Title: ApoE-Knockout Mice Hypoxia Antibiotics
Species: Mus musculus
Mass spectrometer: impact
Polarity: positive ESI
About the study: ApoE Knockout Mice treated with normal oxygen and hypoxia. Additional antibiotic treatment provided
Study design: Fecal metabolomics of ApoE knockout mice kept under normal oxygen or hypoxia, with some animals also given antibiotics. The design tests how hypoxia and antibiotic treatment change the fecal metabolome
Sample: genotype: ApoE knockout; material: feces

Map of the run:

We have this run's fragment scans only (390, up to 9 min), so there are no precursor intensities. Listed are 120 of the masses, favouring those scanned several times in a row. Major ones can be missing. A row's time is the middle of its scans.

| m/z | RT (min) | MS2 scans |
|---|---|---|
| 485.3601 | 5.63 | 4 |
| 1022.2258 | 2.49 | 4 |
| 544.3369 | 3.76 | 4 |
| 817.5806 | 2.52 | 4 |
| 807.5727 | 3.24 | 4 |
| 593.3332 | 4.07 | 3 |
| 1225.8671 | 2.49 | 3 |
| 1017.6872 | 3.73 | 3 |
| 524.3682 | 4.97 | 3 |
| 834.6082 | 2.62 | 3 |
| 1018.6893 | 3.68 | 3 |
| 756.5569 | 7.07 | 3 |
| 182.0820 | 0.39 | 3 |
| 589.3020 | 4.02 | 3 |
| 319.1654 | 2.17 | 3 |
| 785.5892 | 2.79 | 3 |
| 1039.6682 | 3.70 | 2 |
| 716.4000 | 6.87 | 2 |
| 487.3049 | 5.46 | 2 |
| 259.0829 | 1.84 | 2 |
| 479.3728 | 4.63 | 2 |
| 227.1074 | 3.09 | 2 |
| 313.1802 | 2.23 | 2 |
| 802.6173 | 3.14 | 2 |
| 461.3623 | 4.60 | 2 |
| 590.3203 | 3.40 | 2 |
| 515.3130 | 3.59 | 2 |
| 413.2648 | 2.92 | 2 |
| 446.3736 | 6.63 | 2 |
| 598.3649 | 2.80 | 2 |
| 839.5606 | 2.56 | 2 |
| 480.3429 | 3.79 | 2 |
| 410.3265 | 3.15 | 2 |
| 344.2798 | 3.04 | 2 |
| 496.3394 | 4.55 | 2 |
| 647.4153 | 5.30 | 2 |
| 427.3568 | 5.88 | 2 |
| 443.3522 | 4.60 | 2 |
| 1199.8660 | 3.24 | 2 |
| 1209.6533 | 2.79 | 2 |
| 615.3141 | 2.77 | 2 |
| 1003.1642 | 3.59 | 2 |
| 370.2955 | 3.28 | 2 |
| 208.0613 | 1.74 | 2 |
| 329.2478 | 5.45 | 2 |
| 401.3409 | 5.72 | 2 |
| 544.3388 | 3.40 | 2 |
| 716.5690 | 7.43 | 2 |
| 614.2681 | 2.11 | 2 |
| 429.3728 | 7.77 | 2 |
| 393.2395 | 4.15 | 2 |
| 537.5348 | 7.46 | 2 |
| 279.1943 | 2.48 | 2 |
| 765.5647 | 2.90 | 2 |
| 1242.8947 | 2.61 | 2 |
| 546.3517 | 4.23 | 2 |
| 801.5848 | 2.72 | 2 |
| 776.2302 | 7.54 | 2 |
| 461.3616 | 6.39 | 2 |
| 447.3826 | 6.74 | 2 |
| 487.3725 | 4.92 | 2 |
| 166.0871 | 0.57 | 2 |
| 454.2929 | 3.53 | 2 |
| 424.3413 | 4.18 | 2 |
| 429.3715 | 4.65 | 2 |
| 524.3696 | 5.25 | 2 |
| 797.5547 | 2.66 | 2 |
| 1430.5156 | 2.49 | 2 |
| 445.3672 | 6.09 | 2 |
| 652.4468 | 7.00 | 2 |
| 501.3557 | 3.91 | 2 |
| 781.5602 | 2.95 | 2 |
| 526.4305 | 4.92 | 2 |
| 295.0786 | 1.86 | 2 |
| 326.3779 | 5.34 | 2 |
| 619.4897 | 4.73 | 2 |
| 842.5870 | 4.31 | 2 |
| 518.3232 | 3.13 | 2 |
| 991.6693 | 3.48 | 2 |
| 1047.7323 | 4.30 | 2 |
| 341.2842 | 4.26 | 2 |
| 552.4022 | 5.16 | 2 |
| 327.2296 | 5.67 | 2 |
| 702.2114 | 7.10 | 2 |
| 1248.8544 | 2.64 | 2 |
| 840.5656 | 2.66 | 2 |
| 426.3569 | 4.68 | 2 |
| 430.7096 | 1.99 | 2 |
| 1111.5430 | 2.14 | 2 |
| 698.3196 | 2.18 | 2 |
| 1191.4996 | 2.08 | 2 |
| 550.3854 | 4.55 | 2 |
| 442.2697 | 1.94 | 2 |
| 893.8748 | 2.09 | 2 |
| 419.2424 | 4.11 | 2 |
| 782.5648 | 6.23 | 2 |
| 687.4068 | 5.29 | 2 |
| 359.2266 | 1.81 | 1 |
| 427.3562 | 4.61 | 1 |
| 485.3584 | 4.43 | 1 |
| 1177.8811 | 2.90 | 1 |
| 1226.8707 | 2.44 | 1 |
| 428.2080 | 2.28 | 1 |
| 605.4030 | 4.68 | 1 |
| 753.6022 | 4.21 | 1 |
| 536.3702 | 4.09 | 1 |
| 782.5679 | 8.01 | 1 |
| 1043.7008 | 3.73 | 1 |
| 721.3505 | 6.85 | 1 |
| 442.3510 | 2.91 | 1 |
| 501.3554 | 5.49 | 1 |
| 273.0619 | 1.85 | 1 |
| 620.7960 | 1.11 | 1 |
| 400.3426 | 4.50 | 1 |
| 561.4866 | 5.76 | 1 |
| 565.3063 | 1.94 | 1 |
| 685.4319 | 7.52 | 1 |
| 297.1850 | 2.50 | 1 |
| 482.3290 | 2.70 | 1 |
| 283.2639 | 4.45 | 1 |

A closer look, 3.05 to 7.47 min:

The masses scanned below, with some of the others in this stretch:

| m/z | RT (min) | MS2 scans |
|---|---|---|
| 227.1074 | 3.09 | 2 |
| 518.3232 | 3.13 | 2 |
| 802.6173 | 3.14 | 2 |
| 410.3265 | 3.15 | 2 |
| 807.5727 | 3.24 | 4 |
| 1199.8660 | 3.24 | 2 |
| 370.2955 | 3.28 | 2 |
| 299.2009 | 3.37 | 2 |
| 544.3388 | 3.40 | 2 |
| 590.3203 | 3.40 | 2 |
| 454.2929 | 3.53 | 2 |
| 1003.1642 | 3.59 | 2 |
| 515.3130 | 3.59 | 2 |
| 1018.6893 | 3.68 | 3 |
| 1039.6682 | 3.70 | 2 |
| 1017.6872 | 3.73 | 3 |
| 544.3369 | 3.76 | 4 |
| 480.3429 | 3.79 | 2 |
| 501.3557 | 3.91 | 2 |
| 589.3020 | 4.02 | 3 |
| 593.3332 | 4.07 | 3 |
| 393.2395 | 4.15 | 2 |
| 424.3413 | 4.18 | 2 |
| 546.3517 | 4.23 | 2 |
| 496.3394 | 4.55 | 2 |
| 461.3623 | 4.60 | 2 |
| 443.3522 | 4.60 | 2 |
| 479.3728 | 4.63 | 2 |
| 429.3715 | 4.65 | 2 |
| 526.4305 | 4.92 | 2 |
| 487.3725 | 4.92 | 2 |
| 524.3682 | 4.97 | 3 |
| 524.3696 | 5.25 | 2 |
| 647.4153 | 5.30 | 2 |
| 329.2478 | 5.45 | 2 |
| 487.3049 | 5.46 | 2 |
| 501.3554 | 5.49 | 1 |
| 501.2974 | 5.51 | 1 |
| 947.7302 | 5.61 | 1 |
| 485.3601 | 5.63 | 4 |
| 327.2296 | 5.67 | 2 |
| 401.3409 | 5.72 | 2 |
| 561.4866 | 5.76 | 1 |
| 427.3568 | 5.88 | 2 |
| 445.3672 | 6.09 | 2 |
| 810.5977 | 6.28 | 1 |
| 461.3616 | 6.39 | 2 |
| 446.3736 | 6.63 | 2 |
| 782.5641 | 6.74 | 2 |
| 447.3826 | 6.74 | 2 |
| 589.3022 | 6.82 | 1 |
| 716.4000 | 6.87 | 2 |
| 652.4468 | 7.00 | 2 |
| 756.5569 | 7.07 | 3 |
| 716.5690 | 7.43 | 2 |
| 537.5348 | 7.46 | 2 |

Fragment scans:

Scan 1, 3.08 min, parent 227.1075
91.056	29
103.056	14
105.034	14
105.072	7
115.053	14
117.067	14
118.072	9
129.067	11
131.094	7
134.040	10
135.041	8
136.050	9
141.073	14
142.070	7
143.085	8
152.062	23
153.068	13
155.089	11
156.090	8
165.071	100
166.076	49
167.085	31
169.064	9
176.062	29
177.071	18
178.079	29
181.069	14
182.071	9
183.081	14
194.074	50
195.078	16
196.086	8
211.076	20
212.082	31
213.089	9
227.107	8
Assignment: Tentatively Pinosylvin methyl ether, COc1cc(O)cc(C=Cc2ccccc2)c1 (C15H14O2, [M+H]+). Confidence 0.61. Likely class: Stilbenes.
Chance of each structure for C15H14O2 [M+H]+:
Pinosylvin methyl ether, COc1cc(O)cc(C=Cc2ccccc2)c1 61%
5-methoxy-2-[(E)-2-phenylethenyl]phenol, COc1ccc(C=Cc2ccccc2)c(O)c1 6%
not listed 33%
Fragment ions:
105.034 = C7H5O+
115.053 = C9H7+
143.085 = C11H11+
165.071 = C13H9+
167.085 = C13H11+
169.064 = C12H9O+
177.071 = C14H9+
183.081 = C13H11O+
211.076 = C14H11O2+
227.107 = C15H15O2+ (precursor)

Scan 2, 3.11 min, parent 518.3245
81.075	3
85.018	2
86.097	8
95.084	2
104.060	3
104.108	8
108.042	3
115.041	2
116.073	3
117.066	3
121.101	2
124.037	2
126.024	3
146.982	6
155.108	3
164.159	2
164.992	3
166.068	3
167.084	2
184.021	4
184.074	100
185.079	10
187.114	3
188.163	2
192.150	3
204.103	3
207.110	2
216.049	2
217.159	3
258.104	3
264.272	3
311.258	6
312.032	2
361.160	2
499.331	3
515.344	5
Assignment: A weak lead: LPC 18:3, C26H48NO7P, [M+H]+. Confidence 0.56.
Fragment ions:
86.097 = C5H12N+
104.108 = C5H14NO+
184.074 = C5H15NO4P+
311.258 = C19H35O3+

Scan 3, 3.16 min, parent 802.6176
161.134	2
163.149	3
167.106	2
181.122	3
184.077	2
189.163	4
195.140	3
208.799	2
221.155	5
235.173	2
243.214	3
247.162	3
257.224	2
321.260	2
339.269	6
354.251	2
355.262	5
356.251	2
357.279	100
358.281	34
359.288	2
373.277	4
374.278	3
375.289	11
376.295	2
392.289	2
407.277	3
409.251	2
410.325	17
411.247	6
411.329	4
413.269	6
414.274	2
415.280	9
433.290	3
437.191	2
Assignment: Tentatively Deoxycholic acid, CC(CCC(=O)O)C1CCC2C3CCC4CC(O)CCC4(C)C3CC(O)C12C or a related isomer (C24H40O4, [2M+NH4]+). Confidence 0.50. Likely class: Steroids and steroid derivatives. This ion alone may not settle the call.
Fragment ions:
221.155 = C14H21O2+
339.269 = C24H35O+
355.262 = C24H35O2+
357.279 = C24H37O2+
373.277 = C24H37O3+
375.289 = C24H39O3+
410.325 = C24H44NO4+
413.269 = C26H37O4+

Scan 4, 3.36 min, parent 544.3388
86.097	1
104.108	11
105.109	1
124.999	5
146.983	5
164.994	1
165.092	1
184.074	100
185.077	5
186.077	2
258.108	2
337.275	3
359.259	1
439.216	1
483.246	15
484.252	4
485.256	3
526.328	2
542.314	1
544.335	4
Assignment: Probably LPC 20:4, C28H50NO7P, as [M+H]+. Confidence 0.73.
Fragment ions:
104.108 = C5H14NO+
184.074 = C5H15NO4P+

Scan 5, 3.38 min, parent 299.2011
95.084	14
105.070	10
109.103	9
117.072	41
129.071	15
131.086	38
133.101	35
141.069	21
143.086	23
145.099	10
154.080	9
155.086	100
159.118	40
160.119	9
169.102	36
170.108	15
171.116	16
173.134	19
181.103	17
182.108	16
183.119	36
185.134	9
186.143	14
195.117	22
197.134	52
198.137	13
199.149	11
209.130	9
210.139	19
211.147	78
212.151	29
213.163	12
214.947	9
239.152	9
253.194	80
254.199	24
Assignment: Ion formula C20H27O2+; adduct and structure open. A better scan would help confirm this. Confidence 0.98.
Chance of each structure:
CC(C)c1ccc2c(c1)C(O)CC1C(C)(C(=O)O)CCCC21C as [M+H-H2O]+ 36%
CC(C)c1ccc2c(c1)CC1OC(=O)C3(C)CCCC2(C)C13 as [M+H]+ 6%
CC(C)c1ccc2c(c1)CC=C1C(C)(C(=O)O)CCCC12C as [M+H]+ 3%
not listed 55%
Fragment ions:
105.070 = C8H9+
109.103 = C8H13+
129.071 = C10H9+
131.086 = C10H11+
133.101 = C10H13+
141.069 = C11H9+
143.086 = C11H11+
155.086 = C12H11+
159.118 = C12H15+
169.102 = C13H13+
171.116 = C13H15+
173.134 = C13H17+
181.103 = C14H13+
183.119 = C14H15+
185.134 = C14H17+
195.117 = C15H15+
197.134 = C15H17+
199.149 = C15H19+
211.147 = C16H19+
213.163 = C16H21+
253.194 = C19H25+

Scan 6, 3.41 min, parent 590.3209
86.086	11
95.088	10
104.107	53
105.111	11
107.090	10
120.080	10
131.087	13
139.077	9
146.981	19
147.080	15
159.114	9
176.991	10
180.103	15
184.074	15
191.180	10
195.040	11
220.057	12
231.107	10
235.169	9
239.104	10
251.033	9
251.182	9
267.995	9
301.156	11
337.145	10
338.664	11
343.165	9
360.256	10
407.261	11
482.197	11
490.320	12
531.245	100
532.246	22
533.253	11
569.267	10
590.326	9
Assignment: A weak lead: LPC 22:6, C30H50NO7P, [M+Na]+. Confidence 0.63.
Fragment ions:
104.107 = C5H14NO+
131.087 = C10H11+
139.077 = C8H11O2+
146.981 = C2H5NaO4P+
180.103 = C10H14NO2+
191.180 = C14H23+
195.040 = C4H13NaO5P+
251.182 = C19H23+
360.256 = C22H34NO3+
531.245 = C27H41NaO7P+
590.326 = C30H50NNaO7P+ (precursor)

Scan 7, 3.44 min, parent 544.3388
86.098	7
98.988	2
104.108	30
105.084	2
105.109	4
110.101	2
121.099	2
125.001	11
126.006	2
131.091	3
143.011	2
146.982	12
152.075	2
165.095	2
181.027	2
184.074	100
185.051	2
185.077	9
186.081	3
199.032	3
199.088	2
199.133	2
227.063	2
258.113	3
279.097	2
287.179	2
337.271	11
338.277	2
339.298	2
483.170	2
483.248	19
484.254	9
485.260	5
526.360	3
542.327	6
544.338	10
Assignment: Probably LPC 20:4, C28H50NO7P, as [M+H]+. Confidence 0.71.
Fragment ions:
86.098 = C5H12N+
104.108 = C5H14NO+
125.001 = C2H6O4P+
184.074 = C5H15NO4P+
544.338 = C28H51NO7P+ (precursor)

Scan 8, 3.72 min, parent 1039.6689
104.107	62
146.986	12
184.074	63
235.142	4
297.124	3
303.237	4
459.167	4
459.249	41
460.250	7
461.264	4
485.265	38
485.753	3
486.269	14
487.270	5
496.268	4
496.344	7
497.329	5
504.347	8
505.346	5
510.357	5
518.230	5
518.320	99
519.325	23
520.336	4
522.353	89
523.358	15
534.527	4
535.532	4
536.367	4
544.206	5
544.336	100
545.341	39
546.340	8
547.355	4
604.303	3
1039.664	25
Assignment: Best ion formula, uncertain: C52H101N2O14P2+. This ion alone may not settle the call. Confidence 0.82.
Fragment ions:
104.107 = C5H14NO+
146.986 = C4H4O4P+
184.074 = C5H15NO4P+
1039.664 = C52H101N2O14P2+ (precursor)

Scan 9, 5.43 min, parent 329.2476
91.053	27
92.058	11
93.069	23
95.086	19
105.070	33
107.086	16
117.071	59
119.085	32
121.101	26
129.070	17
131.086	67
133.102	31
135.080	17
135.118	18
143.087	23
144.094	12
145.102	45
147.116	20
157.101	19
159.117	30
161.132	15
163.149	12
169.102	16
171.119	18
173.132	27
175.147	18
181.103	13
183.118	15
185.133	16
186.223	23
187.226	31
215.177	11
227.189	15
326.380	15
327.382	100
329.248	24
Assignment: Ion formula C22H33O2+; adduct and structure open. Confidence 1.00.
Fragment ions:
93.069 = C7H9+
95.086 = C7H11+
105.070 = C8H9+
107.086 = C8H11+
117.071 = C9H9+
119.085 = C9H11+
121.101 = C9H13+
129.070 = C10H9+
131.086 = C10H11+
133.102 = C10H13+
135.080 = C9H11O+
135.118 = C10H15+
143.087 = C11H11+
145.102 = C11H13+
147.116 = C11H15+
157.101 = C12H13+
159.117 = C12H15+
161.132 = C12H17+
163.149 = C12H19+
169.102 = C13H13+
171.119 = C13H15+
173.132 = C13H17+
175.147 = C13H19+
183.118 = C14H15+
185.133 = C14H17+
329.248 = C22H33O2+ (precursor)

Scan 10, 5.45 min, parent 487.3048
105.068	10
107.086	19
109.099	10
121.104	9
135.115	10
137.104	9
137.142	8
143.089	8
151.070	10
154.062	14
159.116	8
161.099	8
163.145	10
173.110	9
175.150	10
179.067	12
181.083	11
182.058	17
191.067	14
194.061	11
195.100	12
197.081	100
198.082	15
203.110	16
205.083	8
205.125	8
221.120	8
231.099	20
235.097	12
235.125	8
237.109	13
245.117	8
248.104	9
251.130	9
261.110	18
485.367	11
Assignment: Ion formula C29H43O6+; adduct and structure open. A better scan would help confirm this. Confidence 0.94.
Fragment ions:
107.086 = C8H11+
175.150 = C13H19+
195.100 = C11H15O3+
197.081 = C10H13O4+
205.125 = C13H17O2+
221.120 = C13H17O3+
235.097 = C13H15O4+
245.117 = C15H17O3+
251.130 = C14H19O4+

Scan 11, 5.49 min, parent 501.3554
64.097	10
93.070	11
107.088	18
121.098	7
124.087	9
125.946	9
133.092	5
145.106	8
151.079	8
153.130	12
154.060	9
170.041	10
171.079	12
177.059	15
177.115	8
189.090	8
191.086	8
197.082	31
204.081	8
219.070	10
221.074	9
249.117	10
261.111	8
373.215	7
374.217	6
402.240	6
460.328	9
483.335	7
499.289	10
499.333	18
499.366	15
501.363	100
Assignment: Best ion formula, uncertain: C31H49O5+. A better scan would help confirm this.

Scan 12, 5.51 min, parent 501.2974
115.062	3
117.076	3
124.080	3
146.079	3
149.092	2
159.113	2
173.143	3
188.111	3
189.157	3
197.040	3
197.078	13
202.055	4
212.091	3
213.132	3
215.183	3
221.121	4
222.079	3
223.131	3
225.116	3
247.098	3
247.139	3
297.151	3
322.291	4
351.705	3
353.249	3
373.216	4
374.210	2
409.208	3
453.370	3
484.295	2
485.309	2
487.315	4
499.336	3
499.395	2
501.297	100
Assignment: Best ion formula, uncertain: C31H42NaO4+. This ion alone may not settle the call.

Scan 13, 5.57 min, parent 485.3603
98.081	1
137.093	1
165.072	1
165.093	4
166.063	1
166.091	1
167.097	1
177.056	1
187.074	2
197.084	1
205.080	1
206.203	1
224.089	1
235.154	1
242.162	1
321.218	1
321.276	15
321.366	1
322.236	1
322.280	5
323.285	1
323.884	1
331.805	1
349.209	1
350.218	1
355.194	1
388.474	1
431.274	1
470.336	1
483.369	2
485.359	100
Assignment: Best ion formula, uncertain: C29H50NaO4+. This ion alone may not settle the call. Confidence 0.78.
Fragment ions:
165.093 = C10H13O2+
177.056 = C10H9O3+
321.276 = C19H38NaO2+
485.359 = C29H50NaO4+ (precursor)

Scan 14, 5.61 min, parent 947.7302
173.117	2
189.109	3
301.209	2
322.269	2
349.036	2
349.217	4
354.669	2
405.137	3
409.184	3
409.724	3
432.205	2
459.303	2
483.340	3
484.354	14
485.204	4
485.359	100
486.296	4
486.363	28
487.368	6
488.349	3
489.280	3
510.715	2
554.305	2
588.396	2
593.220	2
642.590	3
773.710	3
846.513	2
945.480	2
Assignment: Best ion formula, uncertain: C58H100NaO8+. This ion alone may not settle the call. Confidence 0.67.
Fragment ions:
485.359 = C29H50NaO4+

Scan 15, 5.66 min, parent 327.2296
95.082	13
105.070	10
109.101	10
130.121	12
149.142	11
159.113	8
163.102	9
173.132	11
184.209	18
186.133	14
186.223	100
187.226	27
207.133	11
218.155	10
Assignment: Best ion formula, uncertain: C20H32NaO2+. A better scan would help confirm this.

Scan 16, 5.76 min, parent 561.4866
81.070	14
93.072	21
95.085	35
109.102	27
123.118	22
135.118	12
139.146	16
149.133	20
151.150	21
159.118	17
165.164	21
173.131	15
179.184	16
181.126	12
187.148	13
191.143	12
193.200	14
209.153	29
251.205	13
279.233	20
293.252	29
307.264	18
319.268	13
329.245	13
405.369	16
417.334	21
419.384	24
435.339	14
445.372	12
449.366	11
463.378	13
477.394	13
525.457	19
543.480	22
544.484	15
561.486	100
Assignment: Best ion formula, uncertain: C36H65O4+. Confidence 0.54.
Chance of each structure for C36H64O4 [M+H]+:
CCC=CCC=CCC=CCCCCCCCC(=O)OC(CCCCCCCCCCCCCCCC)C(=O)O 20%
CCCCCC=CCC=CCC=CCCCCCCCCC(=O)OC(CCCCCCCCCCCC)C(=O)O 10%
CCC=CCC=CCC=CCCCCCCCCCC(=O)OC(CCCCCCCCCCCCCC)C(=O)O 10%
not listed 60%
Fragment ions:
81.070 = C6H9+
95.085 = C7H11+
109.102 = C8H13+
123.118 = C9H15+
135.118 = C10H15+
149.133 = C11H17+
159.118 = C12H15+
165.164 = C12H21+
173.131 = C13H17+
187.148 = C14H19+
191.143 = C13H19O+
209.153 = C13H21O2+
279.233 = C18H31O2+
307.264 = C20H35O2+
417.334 = C27H45O3+
445.372 = C29H49O3+
449.366 = C28H49O4+
463.378 = C29H51O4+
477.394 = C30H53O4+
543.480 = C36H63O3+
561.486 = C36H65O4+ (precursor)

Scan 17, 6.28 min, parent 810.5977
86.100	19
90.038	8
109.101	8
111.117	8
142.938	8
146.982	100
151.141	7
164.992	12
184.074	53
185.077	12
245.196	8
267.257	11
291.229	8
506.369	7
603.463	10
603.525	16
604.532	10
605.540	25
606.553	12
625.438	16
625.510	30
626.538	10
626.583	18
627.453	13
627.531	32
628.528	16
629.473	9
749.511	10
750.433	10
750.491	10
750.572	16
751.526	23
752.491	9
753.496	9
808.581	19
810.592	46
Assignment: Best ion formula, uncertain: C46H85NO8P+.

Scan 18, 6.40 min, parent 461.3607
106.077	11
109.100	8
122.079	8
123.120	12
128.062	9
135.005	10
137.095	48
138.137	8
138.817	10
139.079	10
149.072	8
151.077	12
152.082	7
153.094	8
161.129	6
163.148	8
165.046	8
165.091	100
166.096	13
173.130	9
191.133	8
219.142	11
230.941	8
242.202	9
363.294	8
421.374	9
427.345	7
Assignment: Tentatively 13'-carboxy-alpha-tocopherol, Cc1c(C)c2c(c(C)c1O)CCC(C)(CCCC(C)CCCC(C)CCCC(C)C(=O)O)O2 or a related isomer (C29H48O4, [M+H]+). Confidence 0.55.
Fragment ions:
137.095 = C9H13O+
151.077 = C9H11O2+
163.148 = C12H19+
165.091 = C10H13O2+
363.294 = C23H39O3+

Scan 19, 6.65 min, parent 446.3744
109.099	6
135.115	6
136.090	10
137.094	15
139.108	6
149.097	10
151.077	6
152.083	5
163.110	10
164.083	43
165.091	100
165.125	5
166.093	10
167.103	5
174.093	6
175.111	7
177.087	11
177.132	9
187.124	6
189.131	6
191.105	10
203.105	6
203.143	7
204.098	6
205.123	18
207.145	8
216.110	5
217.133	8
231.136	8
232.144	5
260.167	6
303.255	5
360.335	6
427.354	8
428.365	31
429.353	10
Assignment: Precursor loses H2O to 428.365. Formula candidates: C27H48N3O2+ 0.86. The first would be C27H47N3O2 as [M+H]+. If C27H48N3O2+: fragments: 429.353 C27H45N2O2+, 428.365 C27H46N3O+, 360.335 C23H42N3+, 260.167 C16H22NO2+, 232.144 C13H18N3O+, 217.133 C13H17N2O+, 205.123 C13H17O2+, 203.143 C14H19O+, 187.124 C12H15N2+, 174.093 C11H12NO+, 165.091 C10H13O2+, 164.083 C8H10N3O+, 152.083 C7H10N3O+, 151.077 C9H11O2+, 149.097 C10H13O+, 135.115 C5H15N2O2+. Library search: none.

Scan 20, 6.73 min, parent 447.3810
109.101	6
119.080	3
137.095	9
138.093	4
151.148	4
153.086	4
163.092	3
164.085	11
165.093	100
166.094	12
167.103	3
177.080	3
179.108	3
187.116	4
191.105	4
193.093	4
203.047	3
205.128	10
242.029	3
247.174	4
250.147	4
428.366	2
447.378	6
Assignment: C29H51O3+; most likely C29H50O3 as [M+H]+. No structure assigned. A better scan would help confirm this. Confidence 0.82.
Chance of each structure for C29H50O3 [M+H]+:
Cc1c(C)c2c(c(C)c1O)CCC(C)(CCCC(C)CC(O)CC(C)CCCC(C)C)O2 21%
13-hydroxy-alpha-tocopherol, Cc1c(C)c2c(c(C)c1O)CCC(C)(CCCC(C)CCCC(C)CCCC(C)CO)O2 8%
Cc1c(C)c2c(c(C)c1O)CCC(C)(CCCC(C)CCCC(C)CCC(O)C(C)C)O2 5%
Cc1c(C)c2c(c(C)c1O)CCC(C)(CCCC(C)CCCC(C)CCCC(C)(C)O)O2 5%
not listed 61%
Fragment ions:
109.101 = C8H13+
137.095 = C9H13O+
165.093 = C10H13O2+
191.105 = C12H15O2+

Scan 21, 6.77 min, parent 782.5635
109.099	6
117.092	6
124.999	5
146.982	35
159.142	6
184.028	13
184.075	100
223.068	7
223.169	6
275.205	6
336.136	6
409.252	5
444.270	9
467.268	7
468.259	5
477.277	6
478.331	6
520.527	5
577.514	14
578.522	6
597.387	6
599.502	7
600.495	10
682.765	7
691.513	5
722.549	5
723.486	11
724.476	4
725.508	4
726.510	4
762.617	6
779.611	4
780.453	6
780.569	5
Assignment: Best ion formula, uncertain: C42H82NNaO8P+. Confidence 0.84.
Fragment ions:
117.092 = C6H13O2+
146.982 = C2H5NaO4P+
597.387 = C31H59NaO7P+
722.549 = C40H78NNaO6P+

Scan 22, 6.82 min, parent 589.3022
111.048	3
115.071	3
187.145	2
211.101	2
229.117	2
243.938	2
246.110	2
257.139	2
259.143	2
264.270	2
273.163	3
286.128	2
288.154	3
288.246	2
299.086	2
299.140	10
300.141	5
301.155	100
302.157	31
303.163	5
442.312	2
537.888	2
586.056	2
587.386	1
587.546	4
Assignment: C33H41N4O6+; most likely C33H40N4O6 as [M+H]+. No structure assigned. Confidence 0.76.
Chance of each structure for C33H40N4O6 [M+H]+:
CCC1=C(C)C(=Cc2[nH]c(Cc3[nH]c(C=C4NC(=O)C(CC)=C4C)c(C)c3CCC(=O)O)c(CCC(=O)O)c2C)NC1=O 25%
CCC1=C(C)C(=Cc2[nH]c(Cc3[nH]c(C=C4NC(=O)C(C)=C4CC)c(C)c3CCC(=O)O)c(CCC(=O)O)c2C)NC1=O 20%
CCC1=C(C)C(=O)N=C1Cc1[nH]c(Cc2[nH]c(CC3=NC(=O)C(C)=C3CC)c(C)c2CCC(=O)O)c(CCC(=O)O)c1C 6%
CCC1=C(C)C(=O)NC1=Cc1[nH]c(Cc2[nH]c(CC3=NC(=O)C(C)=C3CC)c(CCC(=O)O)c2C)c(C)c1CCC(=O)O 4%
not listed 45%
Fragment ions:
299.140 = C17H19N2O3+
301.155 = C17H21N2O3+

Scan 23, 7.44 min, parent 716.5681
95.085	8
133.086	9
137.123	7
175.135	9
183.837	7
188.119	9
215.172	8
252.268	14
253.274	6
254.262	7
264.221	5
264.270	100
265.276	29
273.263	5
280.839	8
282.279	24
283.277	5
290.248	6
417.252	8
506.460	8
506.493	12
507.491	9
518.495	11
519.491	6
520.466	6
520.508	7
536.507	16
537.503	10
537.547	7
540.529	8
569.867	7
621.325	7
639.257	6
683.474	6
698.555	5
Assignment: A weak lead: HexCer 34:1;O3, C40H77NO9, [M+H]+. Confidence 0.68.
Fragment ions:
95.085 = C7H11+
175.135 = C9H19O3+
252.268 = C17H34N+
264.270 = C18H34N+
282.279 = C18H36NO+
290.248 = C19H32NO+
417.252 = C21H37O8+
506.460 = C32H60NO3+
506.493 = C33H64NO2+
507.491 = C37H63+
518.495 = C34H64NO2+
519.491 = C38H63+
520.508 = C34H66NO2+
536.507 = C34H66NO3+
537.503 = C38H65O+
698.555 = C40H76NO8+

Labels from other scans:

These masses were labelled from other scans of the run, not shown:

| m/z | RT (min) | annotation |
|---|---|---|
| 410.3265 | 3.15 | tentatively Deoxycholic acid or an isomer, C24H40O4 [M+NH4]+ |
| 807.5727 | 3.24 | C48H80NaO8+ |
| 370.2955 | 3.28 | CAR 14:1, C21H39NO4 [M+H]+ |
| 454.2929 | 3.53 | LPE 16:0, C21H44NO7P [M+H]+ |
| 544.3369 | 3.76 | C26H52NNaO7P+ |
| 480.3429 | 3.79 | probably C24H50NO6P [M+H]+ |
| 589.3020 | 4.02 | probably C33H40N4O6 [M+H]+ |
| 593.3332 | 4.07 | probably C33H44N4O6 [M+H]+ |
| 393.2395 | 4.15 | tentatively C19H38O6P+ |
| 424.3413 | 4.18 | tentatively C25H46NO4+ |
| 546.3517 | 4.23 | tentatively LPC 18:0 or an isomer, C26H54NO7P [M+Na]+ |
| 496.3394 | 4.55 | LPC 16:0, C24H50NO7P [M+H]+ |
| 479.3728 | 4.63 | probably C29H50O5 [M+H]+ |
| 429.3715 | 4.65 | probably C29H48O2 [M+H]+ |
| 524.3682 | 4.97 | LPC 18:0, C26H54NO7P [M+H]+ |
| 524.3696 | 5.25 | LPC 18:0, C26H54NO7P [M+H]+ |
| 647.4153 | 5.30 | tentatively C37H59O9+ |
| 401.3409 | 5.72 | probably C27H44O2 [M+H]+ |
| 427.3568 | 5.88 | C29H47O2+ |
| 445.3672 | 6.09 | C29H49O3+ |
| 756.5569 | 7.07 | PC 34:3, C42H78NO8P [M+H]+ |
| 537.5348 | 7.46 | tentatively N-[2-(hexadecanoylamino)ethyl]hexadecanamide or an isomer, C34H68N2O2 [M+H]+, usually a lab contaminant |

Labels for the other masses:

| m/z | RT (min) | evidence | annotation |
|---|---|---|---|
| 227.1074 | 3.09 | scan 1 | tentatively Pinosylvin methyl ether, C15H14O2 [M+H]+ |
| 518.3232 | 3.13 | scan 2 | tentatively LPC 18:3, C26H48NO7P [M+H]+ |
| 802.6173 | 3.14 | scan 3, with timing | probably [2M+NH4]+ of the molecule that gives 410.3265 (tentatively Deoxycholic acid or an isomer) |
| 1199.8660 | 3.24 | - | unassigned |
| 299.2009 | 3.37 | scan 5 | probably C20H27O2+ |
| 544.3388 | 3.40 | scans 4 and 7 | likely LPC 20:4, C28H50NO7P [M+H]+ |
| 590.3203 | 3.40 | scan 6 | tentatively LPC 22:6, C30H50NO7P [M+Na]+ |
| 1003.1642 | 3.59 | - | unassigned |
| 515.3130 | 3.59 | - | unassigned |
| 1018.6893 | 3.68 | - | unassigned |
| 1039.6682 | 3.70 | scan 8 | tentatively C52H101N2O14P2+ |
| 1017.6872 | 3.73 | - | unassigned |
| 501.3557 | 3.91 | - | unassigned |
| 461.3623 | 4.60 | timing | probably [M+H-H2O]+ of the molecule that gives 479.3728 (C29H50O5) |
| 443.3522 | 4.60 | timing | probably [M+H-2H2O]+ of the molecule that gives 479.3728 (C29H50O5) |
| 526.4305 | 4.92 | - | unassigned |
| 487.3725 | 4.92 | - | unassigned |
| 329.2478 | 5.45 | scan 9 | C22H33O2+ |
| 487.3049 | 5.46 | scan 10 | probably C29H43O6+ |
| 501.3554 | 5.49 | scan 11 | tentatively C31H49O5+ |
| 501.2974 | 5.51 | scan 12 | tentatively C31H42NaO4+ |
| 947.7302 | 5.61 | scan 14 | tentatively C58H100NaO8+ |
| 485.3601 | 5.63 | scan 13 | tentatively C29H50NaO4+ |
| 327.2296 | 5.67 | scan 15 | tentatively C20H32NaO2+ |
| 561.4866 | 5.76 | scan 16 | tentatively C36H65O4+ |
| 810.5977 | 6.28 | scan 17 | tentatively C46H85NO8P+ |
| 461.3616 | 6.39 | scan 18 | tentatively 13'-carboxy-alpha-tocopherol or an isomer, C29H48O4 [M+H]+ |
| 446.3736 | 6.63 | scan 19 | unassigned |
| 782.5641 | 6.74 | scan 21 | tentatively C42H82NNaO8P+ |
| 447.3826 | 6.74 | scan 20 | probably C29H50O3 [M+H]+ |
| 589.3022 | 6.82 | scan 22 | probably C33H40N4O6 [M+H]+ |
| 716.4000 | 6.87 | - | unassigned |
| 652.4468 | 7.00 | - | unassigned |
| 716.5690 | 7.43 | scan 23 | tentatively HexCer 34:1;O3, C40H77NO9 [M+H]+ |

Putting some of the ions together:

- At 3.15 min, 2 masses probably come from one molecule, tentatively Deoxycholic acid or an isomer (C24H40O4): 410.3265 [M+NH4]+ and 802.6173 [2M+NH4]+.
- At 4.63 min, 3 masses probably come from one molecule, C29H50O5: 479.3728 [M+H]+, 461.3623 [M+H-H2O]+ and 443.3522 [M+H-2H2O]+.